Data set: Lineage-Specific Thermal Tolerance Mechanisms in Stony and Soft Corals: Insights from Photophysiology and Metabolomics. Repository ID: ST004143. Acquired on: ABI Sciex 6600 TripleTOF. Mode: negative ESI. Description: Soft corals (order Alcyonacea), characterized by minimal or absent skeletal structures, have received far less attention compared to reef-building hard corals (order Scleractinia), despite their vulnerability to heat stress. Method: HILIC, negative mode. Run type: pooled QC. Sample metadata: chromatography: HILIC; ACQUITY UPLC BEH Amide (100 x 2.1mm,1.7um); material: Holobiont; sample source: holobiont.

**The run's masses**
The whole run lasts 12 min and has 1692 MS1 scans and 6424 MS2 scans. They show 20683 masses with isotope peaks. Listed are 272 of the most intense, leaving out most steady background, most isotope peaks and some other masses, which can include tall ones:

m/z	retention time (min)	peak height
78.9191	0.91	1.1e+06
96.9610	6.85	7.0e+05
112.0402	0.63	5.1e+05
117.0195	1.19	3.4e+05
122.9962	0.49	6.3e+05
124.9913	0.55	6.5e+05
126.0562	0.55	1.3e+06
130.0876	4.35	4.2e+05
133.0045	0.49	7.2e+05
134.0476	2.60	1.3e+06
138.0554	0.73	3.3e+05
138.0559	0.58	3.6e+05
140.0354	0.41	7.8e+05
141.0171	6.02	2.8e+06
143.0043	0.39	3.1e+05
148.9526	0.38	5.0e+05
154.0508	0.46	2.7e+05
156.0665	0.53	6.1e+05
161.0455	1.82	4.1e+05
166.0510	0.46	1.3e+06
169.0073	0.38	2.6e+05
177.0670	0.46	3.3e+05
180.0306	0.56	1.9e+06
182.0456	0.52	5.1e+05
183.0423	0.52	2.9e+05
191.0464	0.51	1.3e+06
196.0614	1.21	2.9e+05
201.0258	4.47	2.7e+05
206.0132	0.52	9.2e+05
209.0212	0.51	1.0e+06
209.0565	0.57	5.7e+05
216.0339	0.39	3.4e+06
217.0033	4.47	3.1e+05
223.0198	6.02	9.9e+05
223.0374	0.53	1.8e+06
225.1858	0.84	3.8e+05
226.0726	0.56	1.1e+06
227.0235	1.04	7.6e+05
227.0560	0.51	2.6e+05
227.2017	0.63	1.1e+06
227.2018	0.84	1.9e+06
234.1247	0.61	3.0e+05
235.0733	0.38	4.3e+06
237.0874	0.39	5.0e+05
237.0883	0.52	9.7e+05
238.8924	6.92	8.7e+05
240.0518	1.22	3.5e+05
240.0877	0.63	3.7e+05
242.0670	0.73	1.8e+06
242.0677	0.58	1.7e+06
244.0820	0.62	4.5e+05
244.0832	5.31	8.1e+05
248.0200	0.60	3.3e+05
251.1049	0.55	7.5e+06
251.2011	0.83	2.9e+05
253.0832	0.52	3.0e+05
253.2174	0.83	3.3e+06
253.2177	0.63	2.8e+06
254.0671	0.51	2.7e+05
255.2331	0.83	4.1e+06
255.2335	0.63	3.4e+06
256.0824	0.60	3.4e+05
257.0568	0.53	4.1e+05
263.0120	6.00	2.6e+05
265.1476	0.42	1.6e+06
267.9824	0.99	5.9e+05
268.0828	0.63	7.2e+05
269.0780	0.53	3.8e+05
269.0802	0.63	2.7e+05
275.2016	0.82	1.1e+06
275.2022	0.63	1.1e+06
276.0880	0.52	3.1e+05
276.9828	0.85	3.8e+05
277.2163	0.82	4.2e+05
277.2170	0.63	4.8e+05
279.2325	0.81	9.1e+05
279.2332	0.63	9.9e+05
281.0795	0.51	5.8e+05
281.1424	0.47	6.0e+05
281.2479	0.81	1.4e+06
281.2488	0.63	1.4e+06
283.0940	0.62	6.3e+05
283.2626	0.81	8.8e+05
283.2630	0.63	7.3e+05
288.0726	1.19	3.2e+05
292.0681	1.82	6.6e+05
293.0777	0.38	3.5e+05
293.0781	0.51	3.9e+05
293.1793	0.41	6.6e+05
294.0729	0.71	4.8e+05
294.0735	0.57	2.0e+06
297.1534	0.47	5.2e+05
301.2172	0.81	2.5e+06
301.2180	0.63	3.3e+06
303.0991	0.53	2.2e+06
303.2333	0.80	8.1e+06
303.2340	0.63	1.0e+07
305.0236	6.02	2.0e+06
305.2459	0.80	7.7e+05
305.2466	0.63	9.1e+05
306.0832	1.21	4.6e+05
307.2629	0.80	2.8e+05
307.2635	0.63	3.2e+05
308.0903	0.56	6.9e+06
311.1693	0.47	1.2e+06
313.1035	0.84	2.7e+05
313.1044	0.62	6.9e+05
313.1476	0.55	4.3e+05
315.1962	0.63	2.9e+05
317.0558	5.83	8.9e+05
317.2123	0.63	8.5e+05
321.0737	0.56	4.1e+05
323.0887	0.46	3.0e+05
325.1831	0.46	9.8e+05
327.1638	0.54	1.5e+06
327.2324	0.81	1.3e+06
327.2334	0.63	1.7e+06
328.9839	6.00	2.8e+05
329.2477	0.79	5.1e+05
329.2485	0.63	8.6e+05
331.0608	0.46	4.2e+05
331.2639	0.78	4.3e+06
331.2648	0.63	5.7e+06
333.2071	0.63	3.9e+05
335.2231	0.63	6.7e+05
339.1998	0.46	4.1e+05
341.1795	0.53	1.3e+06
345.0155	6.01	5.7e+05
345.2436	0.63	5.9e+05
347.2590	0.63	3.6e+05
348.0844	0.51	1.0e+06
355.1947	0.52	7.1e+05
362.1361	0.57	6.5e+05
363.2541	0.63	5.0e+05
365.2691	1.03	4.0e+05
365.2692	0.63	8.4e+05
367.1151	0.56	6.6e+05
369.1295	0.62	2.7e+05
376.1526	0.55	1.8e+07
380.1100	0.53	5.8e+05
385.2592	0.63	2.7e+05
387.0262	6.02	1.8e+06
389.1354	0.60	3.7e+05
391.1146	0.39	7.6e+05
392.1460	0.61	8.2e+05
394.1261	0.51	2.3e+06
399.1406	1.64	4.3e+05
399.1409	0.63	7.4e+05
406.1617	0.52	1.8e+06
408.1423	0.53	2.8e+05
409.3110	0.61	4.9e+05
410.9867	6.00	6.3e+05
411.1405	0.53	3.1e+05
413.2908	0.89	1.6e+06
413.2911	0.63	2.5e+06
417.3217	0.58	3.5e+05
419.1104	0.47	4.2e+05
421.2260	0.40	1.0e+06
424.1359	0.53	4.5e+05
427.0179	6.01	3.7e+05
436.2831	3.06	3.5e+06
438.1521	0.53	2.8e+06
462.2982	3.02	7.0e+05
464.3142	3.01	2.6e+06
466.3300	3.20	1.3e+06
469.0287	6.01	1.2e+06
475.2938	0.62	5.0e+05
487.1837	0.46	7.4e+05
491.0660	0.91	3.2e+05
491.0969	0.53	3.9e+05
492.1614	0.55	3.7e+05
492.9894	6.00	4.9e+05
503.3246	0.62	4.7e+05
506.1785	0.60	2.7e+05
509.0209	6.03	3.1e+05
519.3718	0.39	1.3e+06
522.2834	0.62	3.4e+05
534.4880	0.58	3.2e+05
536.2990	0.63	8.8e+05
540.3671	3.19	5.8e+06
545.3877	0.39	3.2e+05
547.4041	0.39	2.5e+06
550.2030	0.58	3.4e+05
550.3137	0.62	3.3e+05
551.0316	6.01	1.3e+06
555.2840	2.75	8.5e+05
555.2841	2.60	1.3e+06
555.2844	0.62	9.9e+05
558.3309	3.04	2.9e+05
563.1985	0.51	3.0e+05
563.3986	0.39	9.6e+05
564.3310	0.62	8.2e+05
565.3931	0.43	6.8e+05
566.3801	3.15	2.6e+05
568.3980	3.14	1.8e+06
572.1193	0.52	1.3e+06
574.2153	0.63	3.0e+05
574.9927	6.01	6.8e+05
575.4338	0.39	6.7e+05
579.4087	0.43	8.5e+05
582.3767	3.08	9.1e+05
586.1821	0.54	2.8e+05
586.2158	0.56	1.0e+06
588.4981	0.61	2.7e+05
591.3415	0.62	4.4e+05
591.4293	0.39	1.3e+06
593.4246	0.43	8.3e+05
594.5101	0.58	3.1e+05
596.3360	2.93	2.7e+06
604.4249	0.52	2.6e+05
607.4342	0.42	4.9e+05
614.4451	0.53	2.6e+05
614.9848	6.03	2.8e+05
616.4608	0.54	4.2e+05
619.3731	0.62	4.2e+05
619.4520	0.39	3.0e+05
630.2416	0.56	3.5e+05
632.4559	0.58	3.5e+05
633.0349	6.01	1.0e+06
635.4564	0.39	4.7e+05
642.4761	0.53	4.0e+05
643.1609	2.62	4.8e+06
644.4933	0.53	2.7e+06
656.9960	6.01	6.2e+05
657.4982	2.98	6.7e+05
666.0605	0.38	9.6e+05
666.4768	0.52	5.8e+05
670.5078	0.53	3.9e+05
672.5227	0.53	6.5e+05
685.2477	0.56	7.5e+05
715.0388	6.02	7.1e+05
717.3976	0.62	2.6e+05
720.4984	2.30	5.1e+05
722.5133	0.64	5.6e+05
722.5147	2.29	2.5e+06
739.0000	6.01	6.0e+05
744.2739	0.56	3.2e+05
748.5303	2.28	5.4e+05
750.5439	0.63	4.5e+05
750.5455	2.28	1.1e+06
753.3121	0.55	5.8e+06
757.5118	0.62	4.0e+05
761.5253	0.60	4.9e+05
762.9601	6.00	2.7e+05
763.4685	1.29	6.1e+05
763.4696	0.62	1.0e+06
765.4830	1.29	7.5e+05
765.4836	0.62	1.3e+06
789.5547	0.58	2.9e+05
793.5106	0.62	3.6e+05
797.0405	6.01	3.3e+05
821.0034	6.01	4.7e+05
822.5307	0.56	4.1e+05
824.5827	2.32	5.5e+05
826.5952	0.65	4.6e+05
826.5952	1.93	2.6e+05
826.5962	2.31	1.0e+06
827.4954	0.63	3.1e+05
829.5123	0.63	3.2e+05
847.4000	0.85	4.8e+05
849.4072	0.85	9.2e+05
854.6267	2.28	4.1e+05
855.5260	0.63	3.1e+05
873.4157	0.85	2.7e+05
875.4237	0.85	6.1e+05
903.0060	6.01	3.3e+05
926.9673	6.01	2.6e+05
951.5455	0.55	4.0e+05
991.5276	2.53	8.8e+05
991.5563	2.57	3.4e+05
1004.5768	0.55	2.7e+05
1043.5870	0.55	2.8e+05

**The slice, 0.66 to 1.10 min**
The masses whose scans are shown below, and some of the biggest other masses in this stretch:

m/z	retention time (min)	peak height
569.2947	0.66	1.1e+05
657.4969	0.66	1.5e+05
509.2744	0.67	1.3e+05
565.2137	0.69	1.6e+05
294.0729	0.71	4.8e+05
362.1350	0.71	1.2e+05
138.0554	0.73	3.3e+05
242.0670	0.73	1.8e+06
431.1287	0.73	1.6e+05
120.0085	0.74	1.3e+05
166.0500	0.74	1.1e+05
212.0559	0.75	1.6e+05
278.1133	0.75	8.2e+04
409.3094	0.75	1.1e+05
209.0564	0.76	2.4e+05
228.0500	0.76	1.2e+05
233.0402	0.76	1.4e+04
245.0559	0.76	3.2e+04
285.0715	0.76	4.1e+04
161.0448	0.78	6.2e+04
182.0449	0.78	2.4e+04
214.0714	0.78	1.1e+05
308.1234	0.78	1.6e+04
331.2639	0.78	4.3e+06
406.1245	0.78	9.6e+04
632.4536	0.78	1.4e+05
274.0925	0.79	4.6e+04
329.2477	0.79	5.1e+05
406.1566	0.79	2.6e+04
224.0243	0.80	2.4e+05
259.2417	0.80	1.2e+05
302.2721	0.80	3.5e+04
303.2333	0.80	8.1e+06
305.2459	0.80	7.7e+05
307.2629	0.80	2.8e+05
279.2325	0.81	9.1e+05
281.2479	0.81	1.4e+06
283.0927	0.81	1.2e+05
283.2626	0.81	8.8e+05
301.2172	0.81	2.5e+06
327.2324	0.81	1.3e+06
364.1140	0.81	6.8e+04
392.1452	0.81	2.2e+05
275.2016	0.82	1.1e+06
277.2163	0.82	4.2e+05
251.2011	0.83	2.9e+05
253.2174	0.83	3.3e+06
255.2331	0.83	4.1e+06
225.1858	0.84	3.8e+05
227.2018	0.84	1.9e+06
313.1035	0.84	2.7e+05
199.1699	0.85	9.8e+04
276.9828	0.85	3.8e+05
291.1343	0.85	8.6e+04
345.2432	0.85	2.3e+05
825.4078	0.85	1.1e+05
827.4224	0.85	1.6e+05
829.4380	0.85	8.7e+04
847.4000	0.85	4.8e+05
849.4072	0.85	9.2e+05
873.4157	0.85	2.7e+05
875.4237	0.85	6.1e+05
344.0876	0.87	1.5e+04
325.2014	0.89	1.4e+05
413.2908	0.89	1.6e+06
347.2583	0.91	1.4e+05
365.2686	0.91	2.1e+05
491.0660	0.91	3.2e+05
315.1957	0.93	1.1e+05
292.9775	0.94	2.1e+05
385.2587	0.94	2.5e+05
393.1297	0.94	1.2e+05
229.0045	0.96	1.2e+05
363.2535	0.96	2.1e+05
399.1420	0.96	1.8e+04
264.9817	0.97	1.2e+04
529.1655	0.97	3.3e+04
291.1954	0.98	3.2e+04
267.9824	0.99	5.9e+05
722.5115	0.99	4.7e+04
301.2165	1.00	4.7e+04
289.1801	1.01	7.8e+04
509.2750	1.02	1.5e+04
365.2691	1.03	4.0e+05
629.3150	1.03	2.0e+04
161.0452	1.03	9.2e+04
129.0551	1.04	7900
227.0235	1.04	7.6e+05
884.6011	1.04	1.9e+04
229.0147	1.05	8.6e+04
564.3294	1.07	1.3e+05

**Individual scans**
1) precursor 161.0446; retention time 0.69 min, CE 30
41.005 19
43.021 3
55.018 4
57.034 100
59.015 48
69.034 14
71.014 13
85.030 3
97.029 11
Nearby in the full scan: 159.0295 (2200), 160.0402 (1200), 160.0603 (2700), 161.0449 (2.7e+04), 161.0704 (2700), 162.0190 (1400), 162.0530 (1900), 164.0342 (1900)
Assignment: Ion formula C6H9O5-; adduct and structure open. May be an in-source fragment. (p = 1.00).
Peak formulas, by exact mass: 57.034 C3H5O-; 59.015 C2H3O2-; 69.034 C4H5O- (loss of C2H4O4); 71.014 C3H3O2- (loss of C3H6O3); 97.029 C5H5O2- (loss of CH2O2 + H2O)

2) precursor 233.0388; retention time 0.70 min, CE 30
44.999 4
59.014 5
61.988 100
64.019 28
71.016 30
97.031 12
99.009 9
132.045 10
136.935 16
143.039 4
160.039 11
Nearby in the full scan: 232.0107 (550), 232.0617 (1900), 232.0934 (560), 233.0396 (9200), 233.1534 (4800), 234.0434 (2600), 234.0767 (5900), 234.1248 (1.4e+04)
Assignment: Low-mass fragments fit 64.019 C4H2N-.

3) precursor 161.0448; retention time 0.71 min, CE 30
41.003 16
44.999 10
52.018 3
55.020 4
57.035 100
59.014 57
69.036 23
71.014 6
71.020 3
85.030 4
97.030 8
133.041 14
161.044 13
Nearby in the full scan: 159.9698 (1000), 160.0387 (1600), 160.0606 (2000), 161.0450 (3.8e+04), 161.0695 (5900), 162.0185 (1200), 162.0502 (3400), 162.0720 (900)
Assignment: Ion formula C6H9O5-; adduct and structure open. May be an in-source fragment. (p = 1.00).
Peak formulas, by exact mass: 41.003 C2HO-; 44.999 CHO2-; 55.020 C3H3O-; 57.035 C3H5O-; 59.014 C2H3O2-; 71.014 C3H3O2- (loss of C3H6O3); 85.030 C4H5O2- (loss of C2H4O3); 97.030 C5H5O2- (loss of CH2O2 + H2O); 161.044 C6H9O5- (precursor)

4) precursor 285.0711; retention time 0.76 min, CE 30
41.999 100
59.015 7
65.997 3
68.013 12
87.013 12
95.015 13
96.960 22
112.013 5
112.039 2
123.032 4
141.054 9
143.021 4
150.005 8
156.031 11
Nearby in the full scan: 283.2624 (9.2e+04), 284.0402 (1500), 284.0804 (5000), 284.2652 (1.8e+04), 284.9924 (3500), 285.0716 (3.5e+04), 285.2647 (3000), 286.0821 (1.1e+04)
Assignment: Low-mass fragments fit 68.013 C3H2NO-, 59.015 C2H3O2-.

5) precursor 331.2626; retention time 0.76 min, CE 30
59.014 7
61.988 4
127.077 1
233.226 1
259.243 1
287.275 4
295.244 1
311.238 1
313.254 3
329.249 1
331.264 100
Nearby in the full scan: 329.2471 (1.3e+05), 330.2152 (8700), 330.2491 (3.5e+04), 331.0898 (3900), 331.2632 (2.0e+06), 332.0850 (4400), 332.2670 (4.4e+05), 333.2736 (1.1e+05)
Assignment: Ion formula C22H35O2-; adduct and structure open. (p = 1.00). Class: Fatty Acyls.
Peak formulas, by exact mass: 59.014 C2H3O2-; 127.077 C7H11O2-; 233.226 C17H29- (loss of C5H6O2); 259.243 C19H31- (loss of C3H4O2); 287.275 C21H35- (loss of CO2); 295.244 C22H31- (loss of 2 H2O); 313.254 C22H33O- (loss of H2O); 331.264 C22H35O2- (precursor)

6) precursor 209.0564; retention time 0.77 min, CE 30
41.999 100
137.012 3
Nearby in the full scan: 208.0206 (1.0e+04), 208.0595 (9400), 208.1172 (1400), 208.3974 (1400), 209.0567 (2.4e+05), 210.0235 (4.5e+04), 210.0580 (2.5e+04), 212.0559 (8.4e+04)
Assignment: Tentative composition C9H9N2O4-. This scan alone may not settle the call. (p = 0.69).
Peak formulas, by exact mass: 41.999 CNO-

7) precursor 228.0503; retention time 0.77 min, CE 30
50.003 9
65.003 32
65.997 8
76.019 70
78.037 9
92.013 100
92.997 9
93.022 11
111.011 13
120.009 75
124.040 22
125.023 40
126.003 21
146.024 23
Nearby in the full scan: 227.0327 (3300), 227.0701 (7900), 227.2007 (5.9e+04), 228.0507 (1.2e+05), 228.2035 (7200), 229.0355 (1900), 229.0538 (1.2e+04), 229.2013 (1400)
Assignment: Tentative composition C9H10NO6-. This ion alone may not settle the call. (p = 0.61).
Peak formulas, by exact mass: 50.003 C3N-; 65.003 C4HO-; 65.997 C3NO-; 124.040 C6H6NO2-; 125.023 C6H5O3-; 126.003 CH4NO6-

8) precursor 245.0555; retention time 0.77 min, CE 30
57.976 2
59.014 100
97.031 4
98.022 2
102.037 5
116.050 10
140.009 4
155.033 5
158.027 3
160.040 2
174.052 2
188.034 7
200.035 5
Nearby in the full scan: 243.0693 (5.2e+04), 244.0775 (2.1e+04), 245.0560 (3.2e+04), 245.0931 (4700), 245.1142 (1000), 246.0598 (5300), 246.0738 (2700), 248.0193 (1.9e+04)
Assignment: Tentative composition C12H9N2O4-. (p = 0.60).
Peak formulas, by exact mass: 59.014 C2H3O2-; 116.050 C8H6N-; 188.034 C10H6NO3- (loss of C2H3NO); 200.035 C11H6NO3- (loss of CH3NO)

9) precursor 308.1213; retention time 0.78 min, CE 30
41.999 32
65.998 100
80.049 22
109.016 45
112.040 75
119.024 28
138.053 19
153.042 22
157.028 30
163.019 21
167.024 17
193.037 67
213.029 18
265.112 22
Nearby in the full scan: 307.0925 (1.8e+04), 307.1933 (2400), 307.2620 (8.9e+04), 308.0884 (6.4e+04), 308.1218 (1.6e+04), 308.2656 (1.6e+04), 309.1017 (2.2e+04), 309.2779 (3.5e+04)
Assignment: Unknown. The spectrum may be mixed.

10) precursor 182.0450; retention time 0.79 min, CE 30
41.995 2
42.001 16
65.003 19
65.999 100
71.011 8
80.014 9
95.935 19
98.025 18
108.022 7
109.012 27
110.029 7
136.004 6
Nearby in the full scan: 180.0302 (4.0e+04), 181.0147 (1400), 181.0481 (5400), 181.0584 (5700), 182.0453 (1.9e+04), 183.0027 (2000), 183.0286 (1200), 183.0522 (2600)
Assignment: Tentative composition C8H8NO4-. This scan alone may not settle the call. (p = 0.72).
Peak formulas, by exact mass: 65.003 C4HO-; 65.999 C3NO-; 80.014 C4H2NO-; 98.025 C4H4NO2- (loss of C4H4O2)

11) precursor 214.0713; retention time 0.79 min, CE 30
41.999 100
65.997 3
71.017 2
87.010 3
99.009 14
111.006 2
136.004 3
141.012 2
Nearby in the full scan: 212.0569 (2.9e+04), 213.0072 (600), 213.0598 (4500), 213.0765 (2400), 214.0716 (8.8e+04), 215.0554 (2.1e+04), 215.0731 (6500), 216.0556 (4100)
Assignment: Formula only (level 4): ion C9H12NO5-; adduct uncertain.
Peak formulas, by exact mass: 41.999 CNO-; 99.009 C4H3O3-

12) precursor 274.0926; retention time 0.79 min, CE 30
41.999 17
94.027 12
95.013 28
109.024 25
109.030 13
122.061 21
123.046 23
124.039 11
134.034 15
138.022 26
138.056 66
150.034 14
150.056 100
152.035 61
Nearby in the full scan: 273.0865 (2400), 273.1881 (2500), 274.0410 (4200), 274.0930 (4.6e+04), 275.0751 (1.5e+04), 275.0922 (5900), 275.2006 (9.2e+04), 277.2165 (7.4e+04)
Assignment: Tentative composition C11H16NO7-. This ion alone may not settle the call. (p = 0.57).
Peak formulas, by exact mass: 41.999 CNO-; 95.013 C5H3O2-; 109.030 C6H5O2-; 122.061 C7H8NO-; 123.046 C7H7O2-; 124.039 C6H6NO2-; 138.056 C7H8NO2-; 150.056 C8H8NO2-; 152.035 C7H6NO3-

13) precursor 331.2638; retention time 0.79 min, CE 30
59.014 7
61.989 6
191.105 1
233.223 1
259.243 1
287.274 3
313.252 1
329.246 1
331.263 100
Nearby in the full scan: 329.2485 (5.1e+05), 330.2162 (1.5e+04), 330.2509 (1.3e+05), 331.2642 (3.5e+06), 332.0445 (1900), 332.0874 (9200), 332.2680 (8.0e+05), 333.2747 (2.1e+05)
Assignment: Ion formula C22H35O2-; adduct and structure open. (p = 1.00). Class: Fatty Acyls.
Peak formulas, by exact mass: 59.014 C2H3O2-; 259.243 C19H31- (loss of C3H4O2); 287.274 C21H35- (loss of CO2); 313.252 C22H33O- (loss of H2O); 331.263 C22H35O2- (precursor)

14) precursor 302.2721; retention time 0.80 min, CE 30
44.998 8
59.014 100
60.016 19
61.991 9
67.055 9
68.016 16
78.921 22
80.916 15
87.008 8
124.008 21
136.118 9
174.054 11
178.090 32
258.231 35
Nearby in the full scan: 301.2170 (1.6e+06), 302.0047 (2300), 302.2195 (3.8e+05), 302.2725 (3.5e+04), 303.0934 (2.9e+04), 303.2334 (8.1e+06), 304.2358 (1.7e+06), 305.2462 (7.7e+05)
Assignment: Low-mass fragments fit 87.008 C3H3O3-, 59.014 C2H3O2-. The spectrum may be mixed.

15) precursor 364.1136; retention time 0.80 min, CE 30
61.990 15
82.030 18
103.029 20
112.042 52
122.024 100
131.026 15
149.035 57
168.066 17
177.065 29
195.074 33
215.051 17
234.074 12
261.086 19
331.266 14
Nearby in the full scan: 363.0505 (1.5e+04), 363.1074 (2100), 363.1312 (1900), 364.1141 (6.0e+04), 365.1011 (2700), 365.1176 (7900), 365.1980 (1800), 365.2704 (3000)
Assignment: Formula candidates: C16H18N3O7-, score 0.11. Low-mass fragments fit 112.042 C5H6NO2-, 82.030 C4H4NO-.

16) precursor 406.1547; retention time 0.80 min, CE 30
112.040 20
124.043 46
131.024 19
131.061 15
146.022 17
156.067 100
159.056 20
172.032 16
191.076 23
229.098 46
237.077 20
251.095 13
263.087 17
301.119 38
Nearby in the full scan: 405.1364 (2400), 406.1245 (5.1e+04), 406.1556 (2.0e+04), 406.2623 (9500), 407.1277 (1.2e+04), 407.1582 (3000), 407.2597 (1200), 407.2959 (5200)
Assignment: Low-mass fragments fit 112.040 C5H6NO2-. The spectrum may be mixed.

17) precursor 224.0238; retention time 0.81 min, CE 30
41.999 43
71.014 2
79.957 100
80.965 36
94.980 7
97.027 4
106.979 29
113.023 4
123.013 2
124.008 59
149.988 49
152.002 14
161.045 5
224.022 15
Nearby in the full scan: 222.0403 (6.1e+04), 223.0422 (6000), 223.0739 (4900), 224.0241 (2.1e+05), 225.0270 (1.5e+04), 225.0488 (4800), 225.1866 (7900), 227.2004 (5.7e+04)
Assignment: Ion formula C6H10NO6S-; adduct and structure open. (p = 0.95). Class: Carboxylic acids and derivatives.
Peak formulas, by exact mass: 41.999 CNO-; 80.965 HO3S-; 94.980 CH3O3S-; 106.979 C2H3O3S-; 124.008 C2H6NO3S-; 152.002 C3H6NO4S- (loss of C3H4O2); 161.045 C6H9O5- (loss of HNOS); 224.022 C6H10NO6S- (precursor)

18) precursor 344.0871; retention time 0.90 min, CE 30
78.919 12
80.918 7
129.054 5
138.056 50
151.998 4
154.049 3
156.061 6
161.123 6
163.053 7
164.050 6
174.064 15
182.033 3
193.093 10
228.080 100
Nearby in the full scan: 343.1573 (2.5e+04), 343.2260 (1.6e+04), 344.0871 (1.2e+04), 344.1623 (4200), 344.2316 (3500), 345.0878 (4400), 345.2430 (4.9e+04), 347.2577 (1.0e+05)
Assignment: Formula candidates: C14H13F3N3O4-, score 0.19.

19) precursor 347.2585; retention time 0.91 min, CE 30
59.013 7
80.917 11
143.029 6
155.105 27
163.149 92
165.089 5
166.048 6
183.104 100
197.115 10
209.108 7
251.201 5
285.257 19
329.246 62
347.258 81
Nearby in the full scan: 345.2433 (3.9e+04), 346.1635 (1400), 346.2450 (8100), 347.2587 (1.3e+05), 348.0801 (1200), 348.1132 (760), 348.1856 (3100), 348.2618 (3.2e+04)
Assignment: Ion formula C22H35O3-; adduct and structure open. (p = 1.00). Class: Fatty Acyls.
Peak formulas, by exact mass: 59.013 C2H3O2-; 163.149 C12H19-; 183.104 C10H15O3-; 251.201 C16H27O2- (loss of C6H8O); 285.257 C21H33- (loss of CH2O3); 329.246 C22H33O2- (loss of H2O); 347.258 C22H35O3- (precursor)

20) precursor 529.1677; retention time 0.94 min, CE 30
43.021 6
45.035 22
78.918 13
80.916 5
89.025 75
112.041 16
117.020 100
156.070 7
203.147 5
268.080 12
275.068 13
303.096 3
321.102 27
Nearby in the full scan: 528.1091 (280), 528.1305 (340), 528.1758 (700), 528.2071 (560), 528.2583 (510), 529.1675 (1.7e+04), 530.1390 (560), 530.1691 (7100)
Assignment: Formula candidates: C22H29N2O13-, score 0.24. Low-mass fragments fit 112.041 C5H6NO2-, 45.035 C2H5O-.

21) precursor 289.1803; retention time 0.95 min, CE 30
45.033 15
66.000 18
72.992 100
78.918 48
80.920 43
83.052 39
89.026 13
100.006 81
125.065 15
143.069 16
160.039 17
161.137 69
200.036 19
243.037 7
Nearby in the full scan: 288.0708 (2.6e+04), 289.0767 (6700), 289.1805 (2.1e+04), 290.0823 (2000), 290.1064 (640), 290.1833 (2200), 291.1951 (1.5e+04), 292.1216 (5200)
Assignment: Ion formula C18H25O3-; adduct and structure open. This scan alone may not settle the call. Some main peaks are unassigned, so the spectrum may be mixed.

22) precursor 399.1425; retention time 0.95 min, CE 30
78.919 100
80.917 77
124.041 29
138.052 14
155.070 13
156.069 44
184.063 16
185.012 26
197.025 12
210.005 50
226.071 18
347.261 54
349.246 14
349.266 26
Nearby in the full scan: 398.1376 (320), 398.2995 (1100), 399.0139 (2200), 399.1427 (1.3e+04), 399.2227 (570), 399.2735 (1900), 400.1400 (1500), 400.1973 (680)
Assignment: No confident match or formula.

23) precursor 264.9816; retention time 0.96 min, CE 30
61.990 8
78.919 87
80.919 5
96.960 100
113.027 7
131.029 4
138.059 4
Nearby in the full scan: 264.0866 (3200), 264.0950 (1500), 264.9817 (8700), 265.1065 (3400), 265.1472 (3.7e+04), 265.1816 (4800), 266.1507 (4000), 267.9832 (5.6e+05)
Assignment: Likely inorganic or metal-containing ion. (p = 0.80) The spectrum may be mixed.

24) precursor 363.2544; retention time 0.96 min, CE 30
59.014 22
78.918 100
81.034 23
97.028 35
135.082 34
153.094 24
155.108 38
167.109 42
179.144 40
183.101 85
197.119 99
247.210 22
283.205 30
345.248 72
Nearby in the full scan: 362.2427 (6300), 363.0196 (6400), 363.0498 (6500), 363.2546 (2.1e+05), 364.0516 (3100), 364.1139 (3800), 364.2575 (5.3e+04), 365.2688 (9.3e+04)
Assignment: Likely formula C22H36O4 ([M-H]-, ion C22H35O4-). (p = 0.95).
Peak formulas, by exact mass: 59.014 C2H3O2-; 81.034 C5H5O-; 97.028 C5H5O2-; 135.082 C9H11O-; 155.108 C9H15O2-; 179.144 C12H19O-; 183.101 C10H15O3-; 197.119 C11H17O3-; 283.205 C20H27O-

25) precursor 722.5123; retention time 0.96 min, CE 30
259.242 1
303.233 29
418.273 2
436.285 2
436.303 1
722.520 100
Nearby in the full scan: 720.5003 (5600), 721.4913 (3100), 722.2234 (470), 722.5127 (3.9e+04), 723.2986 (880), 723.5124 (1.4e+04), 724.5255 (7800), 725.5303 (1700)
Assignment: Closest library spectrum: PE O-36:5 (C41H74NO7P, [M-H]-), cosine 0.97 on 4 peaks; too weak to name it. Formula candidates: C41H73NO7P-, score 0.84. The first would be C41H74NO7P as [M-H]-. Assuming C41H73NO7P-: fragments: 436.285 C21H43NO6P-, 418.273 C21H41NO5P-, 303.233 C20H31O2-.

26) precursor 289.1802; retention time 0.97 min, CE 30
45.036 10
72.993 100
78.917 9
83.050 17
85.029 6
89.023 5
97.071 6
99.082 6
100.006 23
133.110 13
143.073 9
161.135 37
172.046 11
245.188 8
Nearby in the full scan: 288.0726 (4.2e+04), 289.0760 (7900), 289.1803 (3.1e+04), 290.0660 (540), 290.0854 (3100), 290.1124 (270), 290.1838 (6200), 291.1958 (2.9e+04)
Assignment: Ion formula C18H25O3-; adduct and structure open. This scan alone may not settle the call. (p = 0.94).
Peak formulas, by exact mass: 45.036 C2H5O-; 72.993 C2HO3-; 83.050 C5H7O-; 85.029 C4H5O2-; 89.023 C3H5O3-; 99.082 C6H11O-; 245.188 C17H25O- (loss of CO2)

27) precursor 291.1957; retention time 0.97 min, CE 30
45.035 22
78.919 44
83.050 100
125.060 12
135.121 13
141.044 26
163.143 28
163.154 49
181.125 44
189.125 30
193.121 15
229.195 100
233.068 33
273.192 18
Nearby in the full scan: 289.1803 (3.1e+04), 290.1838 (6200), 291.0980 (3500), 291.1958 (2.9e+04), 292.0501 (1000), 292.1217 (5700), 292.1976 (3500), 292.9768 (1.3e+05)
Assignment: Tentative composition C18H27O3-. This scan alone may not settle the call. (p = 0.79).
Peak formulas, by exact mass: 45.035 C2H5O-; 83.050 C5H7O-; 125.060 C7H9O2-; 181.125 C11H17O2-; 229.195 C17H25- (loss of CH2O3)

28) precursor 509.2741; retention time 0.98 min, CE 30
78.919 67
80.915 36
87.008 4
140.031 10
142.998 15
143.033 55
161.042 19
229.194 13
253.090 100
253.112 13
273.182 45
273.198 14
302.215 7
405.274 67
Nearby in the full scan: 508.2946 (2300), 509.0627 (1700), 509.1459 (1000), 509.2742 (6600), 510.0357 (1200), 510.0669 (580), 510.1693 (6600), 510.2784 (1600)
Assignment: Tentative composition C27H41O9-. This scan alone may not settle the call. Some main peaks are unassigned, so the spectrum may be mixed.

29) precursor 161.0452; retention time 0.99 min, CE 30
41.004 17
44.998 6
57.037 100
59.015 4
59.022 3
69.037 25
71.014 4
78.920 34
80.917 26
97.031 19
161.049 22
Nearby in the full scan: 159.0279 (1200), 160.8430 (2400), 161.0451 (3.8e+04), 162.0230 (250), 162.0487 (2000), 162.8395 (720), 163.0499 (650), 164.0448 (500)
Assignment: Tentative composition C6H9O5-. This scan alone may not settle the call. Some main peaks are unassigned, so the spectrum may be mixed.

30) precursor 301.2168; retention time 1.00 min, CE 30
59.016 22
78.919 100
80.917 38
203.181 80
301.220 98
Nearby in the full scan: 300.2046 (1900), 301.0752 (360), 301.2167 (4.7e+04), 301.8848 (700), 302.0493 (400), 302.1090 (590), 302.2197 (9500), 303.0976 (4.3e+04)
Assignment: Tentative composition C20H29O2-.

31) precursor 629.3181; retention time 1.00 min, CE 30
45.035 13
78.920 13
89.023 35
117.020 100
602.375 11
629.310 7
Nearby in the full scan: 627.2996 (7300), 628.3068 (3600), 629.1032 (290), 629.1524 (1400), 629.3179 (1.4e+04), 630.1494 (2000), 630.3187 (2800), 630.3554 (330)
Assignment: Low-mass fragments fit 89.023 C3H5O3-, 45.035 C2H5O-.

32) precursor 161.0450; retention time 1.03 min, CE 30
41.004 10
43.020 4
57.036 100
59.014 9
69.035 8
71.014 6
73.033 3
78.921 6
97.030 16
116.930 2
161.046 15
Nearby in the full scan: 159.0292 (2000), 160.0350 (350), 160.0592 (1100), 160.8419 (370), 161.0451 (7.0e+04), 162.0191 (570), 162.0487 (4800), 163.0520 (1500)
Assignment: Ion formula C6H9O5-; adduct and structure open. (p = 1.00).
Peak formulas, by exact mass: 41.004 C2HO-; 43.020 C2H3O-; 57.036 C3H5O-; 59.014 C2H3O2-; 69.035 C4H5O- (loss of C2H4O4); 71.014 C3H3O2- (loss of C3H6O3); 97.030 C5H5O2- (loss of CH2O2 + H2O); 161.046 C6H9O5- (precursor)

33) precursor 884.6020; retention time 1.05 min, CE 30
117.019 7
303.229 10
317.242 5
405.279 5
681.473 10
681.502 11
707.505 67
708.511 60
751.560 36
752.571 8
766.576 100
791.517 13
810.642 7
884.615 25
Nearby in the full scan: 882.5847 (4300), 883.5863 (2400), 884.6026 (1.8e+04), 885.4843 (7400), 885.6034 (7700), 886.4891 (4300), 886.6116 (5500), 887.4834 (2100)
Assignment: Tentative composition C48H87NO11P-. This ion alone may not settle the call. (p = 0.62).
Peak formulas, by exact mass: 117.019 C4H5O4-; 303.229 C20H31O2-; 681.473 C35H70O10P-; 708.511 C37H75NO9P-; 751.560 C44H80O7P-

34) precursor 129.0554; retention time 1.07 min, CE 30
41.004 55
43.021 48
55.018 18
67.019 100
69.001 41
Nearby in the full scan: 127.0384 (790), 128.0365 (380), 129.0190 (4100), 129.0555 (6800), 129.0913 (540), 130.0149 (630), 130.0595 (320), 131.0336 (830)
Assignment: Ion formula C6H9O3-; adduct and structure open. (p = 0.99).
Peak formulas, by exact mass: 41.004 C2HO- (loss of C4H8O2); 55.018 C3H3O- (loss of C3H6O2); 67.019 C4H3O- (loss of C2H6O2)

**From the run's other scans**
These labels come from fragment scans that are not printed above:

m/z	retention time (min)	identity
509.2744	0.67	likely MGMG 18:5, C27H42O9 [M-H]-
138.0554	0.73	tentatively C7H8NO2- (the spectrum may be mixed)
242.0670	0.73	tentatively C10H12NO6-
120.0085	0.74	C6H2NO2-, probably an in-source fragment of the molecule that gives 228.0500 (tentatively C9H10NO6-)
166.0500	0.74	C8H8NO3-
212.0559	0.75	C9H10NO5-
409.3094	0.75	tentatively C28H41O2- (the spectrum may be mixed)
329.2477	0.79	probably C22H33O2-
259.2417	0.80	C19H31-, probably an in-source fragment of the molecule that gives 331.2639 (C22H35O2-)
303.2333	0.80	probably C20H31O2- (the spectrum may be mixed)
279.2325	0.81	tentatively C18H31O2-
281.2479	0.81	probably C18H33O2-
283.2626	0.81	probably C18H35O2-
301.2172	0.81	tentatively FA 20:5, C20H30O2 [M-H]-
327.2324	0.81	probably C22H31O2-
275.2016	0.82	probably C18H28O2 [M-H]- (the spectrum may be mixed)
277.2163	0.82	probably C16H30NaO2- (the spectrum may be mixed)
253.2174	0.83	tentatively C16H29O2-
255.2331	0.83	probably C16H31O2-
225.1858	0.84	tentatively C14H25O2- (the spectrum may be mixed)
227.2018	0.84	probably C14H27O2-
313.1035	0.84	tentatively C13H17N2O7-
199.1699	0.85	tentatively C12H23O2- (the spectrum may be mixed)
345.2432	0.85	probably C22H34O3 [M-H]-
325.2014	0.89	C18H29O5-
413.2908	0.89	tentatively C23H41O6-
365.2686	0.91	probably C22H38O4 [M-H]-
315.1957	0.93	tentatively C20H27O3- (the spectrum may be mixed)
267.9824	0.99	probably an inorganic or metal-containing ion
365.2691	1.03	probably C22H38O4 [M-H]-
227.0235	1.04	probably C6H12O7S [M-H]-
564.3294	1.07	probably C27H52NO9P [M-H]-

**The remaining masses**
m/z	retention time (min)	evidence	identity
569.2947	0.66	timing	probably [M+CH3COO]- of the molecule that gives 509.2744 (likely MGMG 18:5)
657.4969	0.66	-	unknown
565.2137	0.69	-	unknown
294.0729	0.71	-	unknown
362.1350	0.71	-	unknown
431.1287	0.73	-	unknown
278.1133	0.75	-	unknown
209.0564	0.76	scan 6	tentatively C9H9N2O4-
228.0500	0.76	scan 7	tentatively C9H10NO6-
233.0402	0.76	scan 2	unknown
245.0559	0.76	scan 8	tentatively C12H9N2O4-
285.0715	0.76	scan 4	unknown
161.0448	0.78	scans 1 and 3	C6H9O5-
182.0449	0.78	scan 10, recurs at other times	tentatively C8H8NO4- (perhaps background, or a peak's tail)
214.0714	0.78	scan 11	C9H12NO5-
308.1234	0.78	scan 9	unknown
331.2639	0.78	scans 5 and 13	C22H35O2-
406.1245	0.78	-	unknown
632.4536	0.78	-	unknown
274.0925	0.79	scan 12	tentatively C11H16NO7-
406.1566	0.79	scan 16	unknown
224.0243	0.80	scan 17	C6H10NO6S-
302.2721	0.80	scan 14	unknown
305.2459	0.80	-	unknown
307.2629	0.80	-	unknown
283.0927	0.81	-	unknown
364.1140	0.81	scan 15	unknown
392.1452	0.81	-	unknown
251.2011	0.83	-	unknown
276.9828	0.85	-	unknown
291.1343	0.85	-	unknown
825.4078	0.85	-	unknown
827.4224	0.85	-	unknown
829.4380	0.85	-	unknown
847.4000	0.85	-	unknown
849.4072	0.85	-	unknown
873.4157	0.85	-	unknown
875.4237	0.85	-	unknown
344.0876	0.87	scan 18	unknown
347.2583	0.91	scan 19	C22H35O3-
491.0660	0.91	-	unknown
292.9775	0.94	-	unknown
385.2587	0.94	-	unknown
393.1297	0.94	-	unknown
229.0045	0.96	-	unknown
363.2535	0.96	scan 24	probably C22H36O4 [M-H]-
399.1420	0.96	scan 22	unknown
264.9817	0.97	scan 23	probably an inorganic or metal-containing ion
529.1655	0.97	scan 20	unknown
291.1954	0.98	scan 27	tentatively C18H27O3-
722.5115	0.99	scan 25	unknown
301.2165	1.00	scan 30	tentatively C20H29O2-
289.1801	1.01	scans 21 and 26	probably C18H25O3- (the spectrum may be mixed)
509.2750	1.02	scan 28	tentatively C27H41O9- (the spectrum may be mixed)
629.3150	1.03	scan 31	unknown
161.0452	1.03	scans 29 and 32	tentatively C6H9O5- (the spectrum may be mixed)
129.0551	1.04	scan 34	C6H9O3-
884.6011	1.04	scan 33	tentatively C48H87NO11P-
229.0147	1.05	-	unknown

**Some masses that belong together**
- At 0.67 min, 2 masses probably come from one molecule, likely MGMG 18:5 (C27H42O9): 509.2744 [M-H]- and 569.2947 [M+CH3COO]-.